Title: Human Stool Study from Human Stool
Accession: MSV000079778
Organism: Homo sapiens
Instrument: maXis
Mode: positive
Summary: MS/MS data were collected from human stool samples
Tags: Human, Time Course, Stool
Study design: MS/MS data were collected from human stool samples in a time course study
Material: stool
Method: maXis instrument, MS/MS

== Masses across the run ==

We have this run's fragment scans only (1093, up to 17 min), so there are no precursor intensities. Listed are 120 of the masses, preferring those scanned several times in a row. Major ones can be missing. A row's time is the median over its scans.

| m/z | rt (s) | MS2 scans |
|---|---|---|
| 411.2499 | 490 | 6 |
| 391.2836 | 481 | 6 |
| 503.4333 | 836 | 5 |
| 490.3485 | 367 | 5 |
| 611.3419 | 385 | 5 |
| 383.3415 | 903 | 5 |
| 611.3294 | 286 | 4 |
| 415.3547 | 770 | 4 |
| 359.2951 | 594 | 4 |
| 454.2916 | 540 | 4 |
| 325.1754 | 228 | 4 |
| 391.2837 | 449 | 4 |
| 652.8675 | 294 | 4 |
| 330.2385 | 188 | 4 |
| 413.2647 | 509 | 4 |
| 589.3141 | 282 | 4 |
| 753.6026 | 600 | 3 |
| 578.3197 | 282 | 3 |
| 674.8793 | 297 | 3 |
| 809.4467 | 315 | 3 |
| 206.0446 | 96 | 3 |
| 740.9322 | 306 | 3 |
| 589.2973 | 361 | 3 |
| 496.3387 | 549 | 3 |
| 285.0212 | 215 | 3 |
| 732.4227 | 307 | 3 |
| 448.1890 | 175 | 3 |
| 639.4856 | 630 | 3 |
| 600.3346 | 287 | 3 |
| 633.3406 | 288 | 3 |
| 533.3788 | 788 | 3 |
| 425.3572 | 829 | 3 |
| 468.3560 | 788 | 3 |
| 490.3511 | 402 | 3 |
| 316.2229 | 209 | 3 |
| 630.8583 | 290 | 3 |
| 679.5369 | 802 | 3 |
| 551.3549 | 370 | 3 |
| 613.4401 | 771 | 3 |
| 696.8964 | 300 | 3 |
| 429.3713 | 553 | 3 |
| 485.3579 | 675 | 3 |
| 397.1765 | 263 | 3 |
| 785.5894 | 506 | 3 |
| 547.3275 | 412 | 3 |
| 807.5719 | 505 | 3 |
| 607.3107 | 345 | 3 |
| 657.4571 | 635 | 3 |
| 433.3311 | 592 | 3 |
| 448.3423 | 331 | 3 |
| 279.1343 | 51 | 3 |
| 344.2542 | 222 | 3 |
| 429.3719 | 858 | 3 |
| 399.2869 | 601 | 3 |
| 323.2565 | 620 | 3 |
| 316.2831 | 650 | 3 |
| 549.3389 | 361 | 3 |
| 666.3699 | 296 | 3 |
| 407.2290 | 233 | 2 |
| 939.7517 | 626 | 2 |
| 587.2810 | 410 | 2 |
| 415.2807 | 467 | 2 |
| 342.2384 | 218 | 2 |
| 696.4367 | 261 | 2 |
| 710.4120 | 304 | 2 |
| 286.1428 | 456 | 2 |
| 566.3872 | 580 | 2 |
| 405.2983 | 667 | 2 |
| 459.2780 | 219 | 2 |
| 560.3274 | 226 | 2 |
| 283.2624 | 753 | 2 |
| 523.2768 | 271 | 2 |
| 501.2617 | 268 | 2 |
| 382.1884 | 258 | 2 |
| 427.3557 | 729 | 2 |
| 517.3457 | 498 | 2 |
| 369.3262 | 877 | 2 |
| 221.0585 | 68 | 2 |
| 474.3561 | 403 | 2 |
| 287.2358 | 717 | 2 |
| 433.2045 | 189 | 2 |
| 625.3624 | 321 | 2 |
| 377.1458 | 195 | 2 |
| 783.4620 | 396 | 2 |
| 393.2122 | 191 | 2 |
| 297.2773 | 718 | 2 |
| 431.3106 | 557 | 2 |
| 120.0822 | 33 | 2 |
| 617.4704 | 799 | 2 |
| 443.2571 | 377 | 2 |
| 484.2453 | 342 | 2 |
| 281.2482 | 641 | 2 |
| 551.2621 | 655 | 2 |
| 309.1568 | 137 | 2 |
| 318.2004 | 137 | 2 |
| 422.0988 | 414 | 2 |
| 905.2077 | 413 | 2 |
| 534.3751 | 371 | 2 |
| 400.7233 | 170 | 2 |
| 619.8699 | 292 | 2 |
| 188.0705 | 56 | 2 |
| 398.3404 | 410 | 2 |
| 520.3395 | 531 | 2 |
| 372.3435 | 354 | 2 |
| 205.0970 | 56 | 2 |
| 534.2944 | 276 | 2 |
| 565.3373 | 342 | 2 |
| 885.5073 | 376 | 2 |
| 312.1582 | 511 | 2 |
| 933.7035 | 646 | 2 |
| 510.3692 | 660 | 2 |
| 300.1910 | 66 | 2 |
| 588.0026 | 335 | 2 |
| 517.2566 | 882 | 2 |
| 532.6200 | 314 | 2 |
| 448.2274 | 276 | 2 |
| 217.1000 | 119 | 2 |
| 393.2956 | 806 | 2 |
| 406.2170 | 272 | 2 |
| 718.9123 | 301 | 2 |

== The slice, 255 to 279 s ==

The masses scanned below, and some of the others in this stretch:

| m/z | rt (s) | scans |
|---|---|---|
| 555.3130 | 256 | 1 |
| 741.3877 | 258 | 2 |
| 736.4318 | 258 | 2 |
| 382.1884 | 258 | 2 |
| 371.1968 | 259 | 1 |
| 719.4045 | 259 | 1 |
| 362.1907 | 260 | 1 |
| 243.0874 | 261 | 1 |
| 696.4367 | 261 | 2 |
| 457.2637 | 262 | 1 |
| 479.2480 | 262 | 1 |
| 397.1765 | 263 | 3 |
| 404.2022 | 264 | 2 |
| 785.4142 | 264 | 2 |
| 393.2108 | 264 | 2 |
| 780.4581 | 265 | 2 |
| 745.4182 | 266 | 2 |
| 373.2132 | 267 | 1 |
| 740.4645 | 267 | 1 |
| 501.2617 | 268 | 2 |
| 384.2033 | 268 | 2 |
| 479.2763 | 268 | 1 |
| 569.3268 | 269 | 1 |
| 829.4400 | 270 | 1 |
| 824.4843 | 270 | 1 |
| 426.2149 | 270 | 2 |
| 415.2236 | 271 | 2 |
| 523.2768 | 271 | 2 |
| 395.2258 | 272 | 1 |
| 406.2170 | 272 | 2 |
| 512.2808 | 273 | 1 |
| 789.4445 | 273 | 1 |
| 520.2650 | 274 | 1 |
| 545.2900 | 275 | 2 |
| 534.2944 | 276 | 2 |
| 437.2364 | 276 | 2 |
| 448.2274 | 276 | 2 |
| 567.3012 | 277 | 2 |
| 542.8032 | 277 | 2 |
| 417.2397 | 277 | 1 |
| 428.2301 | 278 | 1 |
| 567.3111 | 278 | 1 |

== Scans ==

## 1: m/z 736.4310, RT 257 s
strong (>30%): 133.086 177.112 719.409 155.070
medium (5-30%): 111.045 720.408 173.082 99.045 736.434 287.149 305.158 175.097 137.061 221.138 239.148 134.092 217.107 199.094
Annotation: Ion formula probably C32H66NO17+. (p = 0.56).
Annotated peaks: 736.434 precursor; 720.408 C31H62NO17+ loss of CH4; 719.409 C32H63O17+ loss of NH3; 287.149 C14H23O6+; 239.148 C10H23O6+; 221.138 C10H21O5+; 217.107 C10H17O5+; 177.112 C8H17O4+; 175.097 C8H15O4+; 173.082 C8H13O4+; 155.070 C8H11O3+; 133.086 C6H13O3+; 111.045 C6H7O2+; 99.045 C5H7O2+

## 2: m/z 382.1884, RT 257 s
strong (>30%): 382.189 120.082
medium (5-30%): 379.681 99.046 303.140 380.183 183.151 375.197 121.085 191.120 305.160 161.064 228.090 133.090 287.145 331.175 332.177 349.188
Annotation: By mass alone: 120.082 C8H10N+. Often a marker: 120.082 (phenylalanine immonium); isomers are possible.

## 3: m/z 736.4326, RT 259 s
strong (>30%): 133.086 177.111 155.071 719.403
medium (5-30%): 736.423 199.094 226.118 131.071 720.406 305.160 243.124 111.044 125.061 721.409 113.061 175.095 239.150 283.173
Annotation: Ion formula probably C32H66NO17+. (p = 0.56).
Annotated peaks: 719.403 C32H63O17+ loss of NH3; 305.160 C14H25O7+; 243.124 C12H19O5+; 239.150 C10H23O6+; 155.071 C8H11O3+; 133.086 C6H13O3+; 131.071 C6H11O3+; 125.061 C7H9O2+; 113.061 C6H9O2+; 111.044 C6H7O2+

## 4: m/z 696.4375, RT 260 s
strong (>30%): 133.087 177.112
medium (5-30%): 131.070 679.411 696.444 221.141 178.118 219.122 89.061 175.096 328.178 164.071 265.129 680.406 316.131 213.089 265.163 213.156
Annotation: [M+NH4]+ of C30H62O16, probably HO-PEG15-OH, OCCOCCOCCOCCOCCOCCOCCOCCOCCOCCOCCOCCOCCOCCOCCO. (p = 0.85).
Ranked candidates for C30H62O16 [M+NH4]+: HO-PEG15-OH, OCCOCCOCCOCCOCCOCCOCCOCCOCCOCCOCCOCCOCCOCCOCCO 0.85; none of these 0.15
Annotated peaks: 696.444 precursor; 680.406 C29H62NO16+ loss of CH4; 679.411 C30H63O16+ loss of NH3; 328.178 C16H26NO6+; 265.129 C11H21O7+; 221.141 C13H19NO2+•; 219.122 C10H19O5+; 177.112 C8H17O4+ (piece *CCOCCOCCOCCO); 175.096 C8H15O4+; 164.071 C9H10NO2+; 133.087 C6H13O3+ (piece *CCOCCOCCO); 131.070 C6H11O3+

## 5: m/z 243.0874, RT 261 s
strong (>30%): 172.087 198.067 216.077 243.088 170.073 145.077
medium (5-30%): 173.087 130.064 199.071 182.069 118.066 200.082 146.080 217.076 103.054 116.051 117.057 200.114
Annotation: [M+H]+ of C12H10N4O2. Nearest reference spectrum lumichrome, Cc1cc2nc3[nH]c(=O)[nH]c(=O)c3nc2cc1C; the fit is partial, so an isomer is as likely.
Annotated peaks: 243.088 precursor; 216.077 C11H10N3O2+ loss of HCN; 200.082 C11H10N3O+ loss of HNCO; 198.067 C11H8N3O+ loss of CH3NO; 172.087 C10H10N3+ loss of C2HNO2; 145.077 C9H9N2+ loss of C3H2N2O2; 130.064 C9H8N+; 118.066 C8H8N+; 103.054 C8H7+

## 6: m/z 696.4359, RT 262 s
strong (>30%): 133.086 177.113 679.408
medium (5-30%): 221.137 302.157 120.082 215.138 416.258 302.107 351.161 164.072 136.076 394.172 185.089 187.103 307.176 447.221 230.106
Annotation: Ion formula probably C30H66NO16+. (p = 0.64).
Annotated peaks: 679.408 C30H63O16+ loss of NH3; 351.161 C22H23O4+; 307.176 C14H27O7+; 302.107 C9H20NO10+; 221.137 C10H21O5+; 177.113 C8H17O4+; 164.072 C9H10NO2+; 133.086 C6H13O3+

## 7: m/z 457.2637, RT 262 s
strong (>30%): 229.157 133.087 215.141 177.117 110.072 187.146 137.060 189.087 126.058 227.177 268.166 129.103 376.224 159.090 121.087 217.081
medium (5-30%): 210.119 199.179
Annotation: By mass alone: 133.087 C6H13O3+, 121.087 C5H13O3+. Often a marker: 133.087 (polyethylene glycol unit); isomers are possible.

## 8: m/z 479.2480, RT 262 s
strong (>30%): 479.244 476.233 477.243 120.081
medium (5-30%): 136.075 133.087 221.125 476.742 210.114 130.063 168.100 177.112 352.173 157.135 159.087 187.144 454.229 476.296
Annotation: By mass alone: 157.135 C8H17N2O+, 120.081 C8H10N+. Often a marker: 120.081 (phenylalanine immonium); isomers are possible.

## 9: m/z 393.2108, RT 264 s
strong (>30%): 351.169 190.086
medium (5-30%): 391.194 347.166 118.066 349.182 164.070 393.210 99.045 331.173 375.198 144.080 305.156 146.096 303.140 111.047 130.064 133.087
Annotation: By mass alone: 133.087 C6H13O3+, 118.066 C8H8N+.

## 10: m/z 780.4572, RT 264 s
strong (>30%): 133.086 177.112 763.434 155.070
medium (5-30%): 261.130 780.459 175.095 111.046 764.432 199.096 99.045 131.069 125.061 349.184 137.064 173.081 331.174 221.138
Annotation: Precursor loses NH3 to 763.434.

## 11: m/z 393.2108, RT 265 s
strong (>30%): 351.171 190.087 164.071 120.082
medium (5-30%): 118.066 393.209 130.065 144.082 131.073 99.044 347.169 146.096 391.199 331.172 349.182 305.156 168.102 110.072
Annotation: Precursor loses C2H6O to 347.169. By mass alone: 146.096 C10H12N+, 144.082 C10H10N+, 130.065 C9H8N+, 120.082 C8H10N+, 118.066 C8H8N+. Often a marker: 120.082 (phenylalanine immonium); isomers are possible.

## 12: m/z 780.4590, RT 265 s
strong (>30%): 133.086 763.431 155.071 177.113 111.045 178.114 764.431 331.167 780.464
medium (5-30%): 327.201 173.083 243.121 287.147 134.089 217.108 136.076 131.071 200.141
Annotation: Precursor loses NH3 to 763.431. By mass alone: 111.045 C6H7O2+.

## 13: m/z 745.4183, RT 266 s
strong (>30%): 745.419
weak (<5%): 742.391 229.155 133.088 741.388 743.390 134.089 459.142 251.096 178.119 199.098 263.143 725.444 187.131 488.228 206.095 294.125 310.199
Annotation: Ion formula probably C32H66NaO17+. A better scan would help confirm this.

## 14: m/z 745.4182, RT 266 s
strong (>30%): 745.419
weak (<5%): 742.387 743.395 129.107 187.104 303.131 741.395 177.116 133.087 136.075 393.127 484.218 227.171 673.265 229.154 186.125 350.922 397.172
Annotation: Ion formula probably C32H66NaO17+. A better scan would help confirm this.

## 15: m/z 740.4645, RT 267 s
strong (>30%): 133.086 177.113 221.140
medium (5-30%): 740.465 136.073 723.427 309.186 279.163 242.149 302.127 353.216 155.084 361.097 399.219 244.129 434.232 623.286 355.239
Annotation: [M+NH4]+ of C32H66O17, probably HO-PEG16-OH, OCCOCCOCCOCCOCCOCCOCCOCCOCCOCCOCCOCCOCCOCCOCCOCCO. (p = 0.85).
Ranked candidates for C32H66O17 [M+NH4]+: HO-PEG16-OH, OCCOCCOCCOCCOCCOCCOCCOCCOCCOCCOCCOCCOCCOCCOCCOCCO 0.85; none of these 0.15
Annotated peaks: 740.465 precursor; 399.219 C24H31O5+; 361.097 C11H21O13+; 353.216 C16H33O8+ (piece *CCOCCOCCOCCOCCOCCOCCOCCO); 309.186 C21H25O2+; 279.163 C19H21NO+•; 221.140 C10H21O5+ (piece *CCOCCOCCOCCOCCO); 177.113 C8H17O4+ (piece *CCOCCOCCOCCO); 133.086 C6H13O3+ (piece *CCOCCOCCO)

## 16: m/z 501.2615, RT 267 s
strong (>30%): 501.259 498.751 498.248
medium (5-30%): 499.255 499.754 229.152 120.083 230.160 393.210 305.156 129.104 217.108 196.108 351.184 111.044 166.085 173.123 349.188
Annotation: Unknown.

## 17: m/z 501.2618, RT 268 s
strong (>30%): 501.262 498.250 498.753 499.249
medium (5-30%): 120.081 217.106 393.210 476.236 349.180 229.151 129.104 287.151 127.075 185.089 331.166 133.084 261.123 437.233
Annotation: By mass alone: 129.104 C6H13N2O+, 120.081 C8H10N+. Often a marker: 120.081 (phenylalanine immonium); isomers are possible.

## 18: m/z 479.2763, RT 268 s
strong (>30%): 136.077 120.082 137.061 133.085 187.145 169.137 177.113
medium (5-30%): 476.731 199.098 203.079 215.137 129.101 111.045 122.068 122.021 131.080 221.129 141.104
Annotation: By mass alone: 137.061 C8H9O2+, 136.077 C8H10NO+, 120.082 C8H10N+. Often a marker: 136.077 (tyrosine immonium), 120.082 (phenylalanine immonium); isomers are possible.

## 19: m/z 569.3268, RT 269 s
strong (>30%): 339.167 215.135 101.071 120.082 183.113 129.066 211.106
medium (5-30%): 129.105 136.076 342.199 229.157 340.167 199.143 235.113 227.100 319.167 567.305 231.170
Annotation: By mass alone: 120.082 C8H10N+, 101.071 C4H9N2O+. Often a marker: 120.082 (phenylalanine immonium); isomers are possible.

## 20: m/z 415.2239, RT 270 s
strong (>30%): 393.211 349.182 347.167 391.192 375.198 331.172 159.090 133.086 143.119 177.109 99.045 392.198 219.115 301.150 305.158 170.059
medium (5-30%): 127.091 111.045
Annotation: By mass alone: 111.045 C6H7O2+.

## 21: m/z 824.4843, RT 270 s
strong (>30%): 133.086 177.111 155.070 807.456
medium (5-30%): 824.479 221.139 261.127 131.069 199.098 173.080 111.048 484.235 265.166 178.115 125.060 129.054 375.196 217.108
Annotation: Ion formula probably C36H74NO19+. (p = 0.50).
Annotated peaks: 824.479 precursor; 807.456 C36H71O19+ loss of NH3; 375.196 C25H27O3+; 265.166 C12H25O6+; 261.127 C19H17O+; 221.139 C10H21O5+; 217.108 C10H17O5+; 199.098 C10H15O4+; 177.111 C8H17O4+; 155.070 C8H11O3+; 133.086 C6H13O3+; 131.069 C6H11O3+; 129.054 C6H9O3+; 125.060 C7H9O2+

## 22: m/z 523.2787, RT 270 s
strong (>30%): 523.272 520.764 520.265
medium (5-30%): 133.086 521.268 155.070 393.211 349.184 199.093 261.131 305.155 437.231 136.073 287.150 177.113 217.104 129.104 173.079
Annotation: No confident match or formula.

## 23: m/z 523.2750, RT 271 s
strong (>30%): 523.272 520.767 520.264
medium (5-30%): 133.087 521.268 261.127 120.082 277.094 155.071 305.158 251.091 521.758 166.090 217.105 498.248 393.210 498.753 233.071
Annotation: No confident match or formula.

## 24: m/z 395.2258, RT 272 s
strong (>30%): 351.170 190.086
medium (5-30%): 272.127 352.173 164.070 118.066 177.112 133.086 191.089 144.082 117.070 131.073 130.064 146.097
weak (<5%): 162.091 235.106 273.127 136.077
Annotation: By mass alone: 146.097 C10H12N+, 144.082 C10H10N+, 118.066 C8H8N+, 117.070 C9H9+.

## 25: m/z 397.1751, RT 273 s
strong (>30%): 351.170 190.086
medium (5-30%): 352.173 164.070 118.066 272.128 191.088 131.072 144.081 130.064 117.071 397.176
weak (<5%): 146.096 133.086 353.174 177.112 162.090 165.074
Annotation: Level 3: C22H24N2O5 | [M+H]+ | Benazeprilat or isomer | O=C(O)CN1C(=O)C(NC(CCc2ccccc2)C(=O)O)CCc2ccccc21.
Annotated peaks: 397.176 precursor; 351.170 C21H23N2O3+ loss of CH2O2; 190.086 C11H12NO2+; 164.070 C9H10NO2+; 146.096 C10H12N+; 144.081 C10H10N+; 118.066 C8H8N+; 117.071 C9H9+

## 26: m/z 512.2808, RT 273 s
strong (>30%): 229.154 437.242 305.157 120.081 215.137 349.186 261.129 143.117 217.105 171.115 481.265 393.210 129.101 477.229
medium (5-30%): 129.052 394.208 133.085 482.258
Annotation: By mass alone: 120.081 C8H10N+. Often a marker: 120.081 (phenylalanine immonium); isomers are possible.

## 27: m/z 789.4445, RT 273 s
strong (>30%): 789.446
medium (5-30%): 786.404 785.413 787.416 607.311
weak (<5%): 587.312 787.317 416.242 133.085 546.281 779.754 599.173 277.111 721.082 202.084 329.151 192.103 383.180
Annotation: Ion formula probably C34H70NaO18+. Another ion of the same compound would help confirm this.

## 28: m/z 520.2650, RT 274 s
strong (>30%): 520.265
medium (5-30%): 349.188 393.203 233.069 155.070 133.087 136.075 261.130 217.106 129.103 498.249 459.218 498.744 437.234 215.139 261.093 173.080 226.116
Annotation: By mass alone: 133.087 C6H13O3+, 129.103 C6H13N2O+. Often a marker: 133.087 (polyethylene glycol unit); isomers are possible.

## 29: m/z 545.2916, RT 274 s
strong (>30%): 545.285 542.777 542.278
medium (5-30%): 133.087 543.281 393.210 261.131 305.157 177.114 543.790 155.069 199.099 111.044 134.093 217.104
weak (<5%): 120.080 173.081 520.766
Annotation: By mass alone: 133.087 C6H13O3+. Often a marker: 133.087 (polyethylene glycol unit); isomers are possible.

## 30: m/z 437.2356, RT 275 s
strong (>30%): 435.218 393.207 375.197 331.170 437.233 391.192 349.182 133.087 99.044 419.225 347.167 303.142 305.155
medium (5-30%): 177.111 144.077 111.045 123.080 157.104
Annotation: Ion C18H38NaO10+, likely [M+Na]+ of C18H38O10; structure open.

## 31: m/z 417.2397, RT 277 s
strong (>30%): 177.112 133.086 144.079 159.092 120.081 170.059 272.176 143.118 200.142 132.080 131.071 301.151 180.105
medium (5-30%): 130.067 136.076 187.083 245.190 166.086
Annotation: By mass alone: 159.092 C10H11N2+, 131.071 C6H11O3+, 120.081 C8H10N+. Often a marker: 159.092 (tryptophan immonium), 120.081 (phenylalanine immonium); isomers are possible.

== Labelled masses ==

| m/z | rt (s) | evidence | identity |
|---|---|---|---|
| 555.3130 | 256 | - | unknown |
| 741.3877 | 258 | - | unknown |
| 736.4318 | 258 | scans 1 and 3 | tentatively C32H66NO17+, in a PEG-type series, so probably a contaminant |
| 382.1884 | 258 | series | probably an ethoxylated polymer, one of a series 44.026 Da apart in neutral mass |
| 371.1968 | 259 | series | probably an ethoxylated polymer, one of a series 44.026 Da apart in neutral mass |
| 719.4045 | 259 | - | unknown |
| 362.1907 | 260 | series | probably an ethoxylated polymer, one of a series 44.026 Da apart in neutral mass |
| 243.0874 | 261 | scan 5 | tentatively lumichrome or an isomer, C12H10N4O2 [M+H]+ |
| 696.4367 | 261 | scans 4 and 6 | likely HO-PEG15-OH, C30H62O16 [M+NH4]+, usually a lab contaminant |
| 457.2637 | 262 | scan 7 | unknown |
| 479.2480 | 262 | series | probably an ethoxylated polymer, one of a series 44.026 Da apart in neutral mass |
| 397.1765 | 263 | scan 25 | tentatively Benazeprilat or an isomer, C22H24N2O5 [M+H]+ |
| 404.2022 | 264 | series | probably an ethoxylated polymer, one of a series 44.026 Da apart in neutral mass |
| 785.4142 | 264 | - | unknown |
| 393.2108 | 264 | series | probably an ethoxylated polymer, one of a series 44.026 Da apart in neutral mass |
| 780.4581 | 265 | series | probably an ethoxylated polymer, one of a series 44.026 Da apart in neutral mass |
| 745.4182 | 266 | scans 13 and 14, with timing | probably [M+Na]+ of the molecule that gives 740.4645 (likely HO-PEG16-OH), usually a lab contaminant |
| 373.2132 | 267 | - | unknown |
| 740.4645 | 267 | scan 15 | likely HO-PEG16-OH, C32H66O17 [M+NH4]+, usually a lab contaminant |
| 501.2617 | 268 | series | probably an ethoxylated polymer, one of a series 44.026 Da apart in neutral mass |
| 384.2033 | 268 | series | probably an ethoxylated polymer, one of a series 44.026 Da apart in neutral mass |
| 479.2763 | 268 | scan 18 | unknown |
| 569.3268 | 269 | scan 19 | unknown |
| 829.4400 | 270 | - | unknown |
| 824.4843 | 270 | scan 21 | tentatively C36H74NO19+, in a PEG-type series, so probably a contaminant |
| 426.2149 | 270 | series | probably an ethoxylated polymer, one of a series 44.026 Da apart in neutral mass |
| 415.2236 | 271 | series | probably an ethoxylated polymer, one of a series 44.026 Da apart in neutral mass |
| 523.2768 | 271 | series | probably an ethoxylated polymer, one of a series 44.026 Da apart in neutral mass |
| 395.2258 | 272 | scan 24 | unknown |
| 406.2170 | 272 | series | probably an ethoxylated polymer, one of a series 44.026 Da apart in neutral mass |
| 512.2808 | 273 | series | probably an ethoxylated polymer, one of a series 44.026 Da apart in neutral mass |
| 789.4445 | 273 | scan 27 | tentatively C34H70NaO18+ |
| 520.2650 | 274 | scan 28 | unknown |
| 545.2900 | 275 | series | probably an ethoxylated polymer, one of a series 44.026 Da apart in neutral mass |
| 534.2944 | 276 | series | probably an ethoxylated polymer, one of a series 44.026 Da apart in neutral mass |
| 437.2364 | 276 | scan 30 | probably C18H38O10 [M+Na]+, in a PEG-type series, so probably a contaminant |
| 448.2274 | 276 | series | probably an ethoxylated polymer, one of a series 44.026 Da apart in neutral mass |
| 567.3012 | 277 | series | probably an ethoxylated polymer, one of a series 44.026 Da apart in neutral mass |
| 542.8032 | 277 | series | probably an ethoxylated polymer, one of a series 44.026 Da apart in neutral mass |
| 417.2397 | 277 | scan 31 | unknown |
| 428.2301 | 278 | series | probably an ethoxylated polymer, one of a series 44.026 Da apart in neutral mass |
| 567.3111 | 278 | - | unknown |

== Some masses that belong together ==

- At 267 s, 2 masses probably come from one molecule, likely HO-PEG16-OH (C32H66O17), usually a lab contaminant: 740.4645 [M+NH4]+ and 745.4182 [M+Na]+.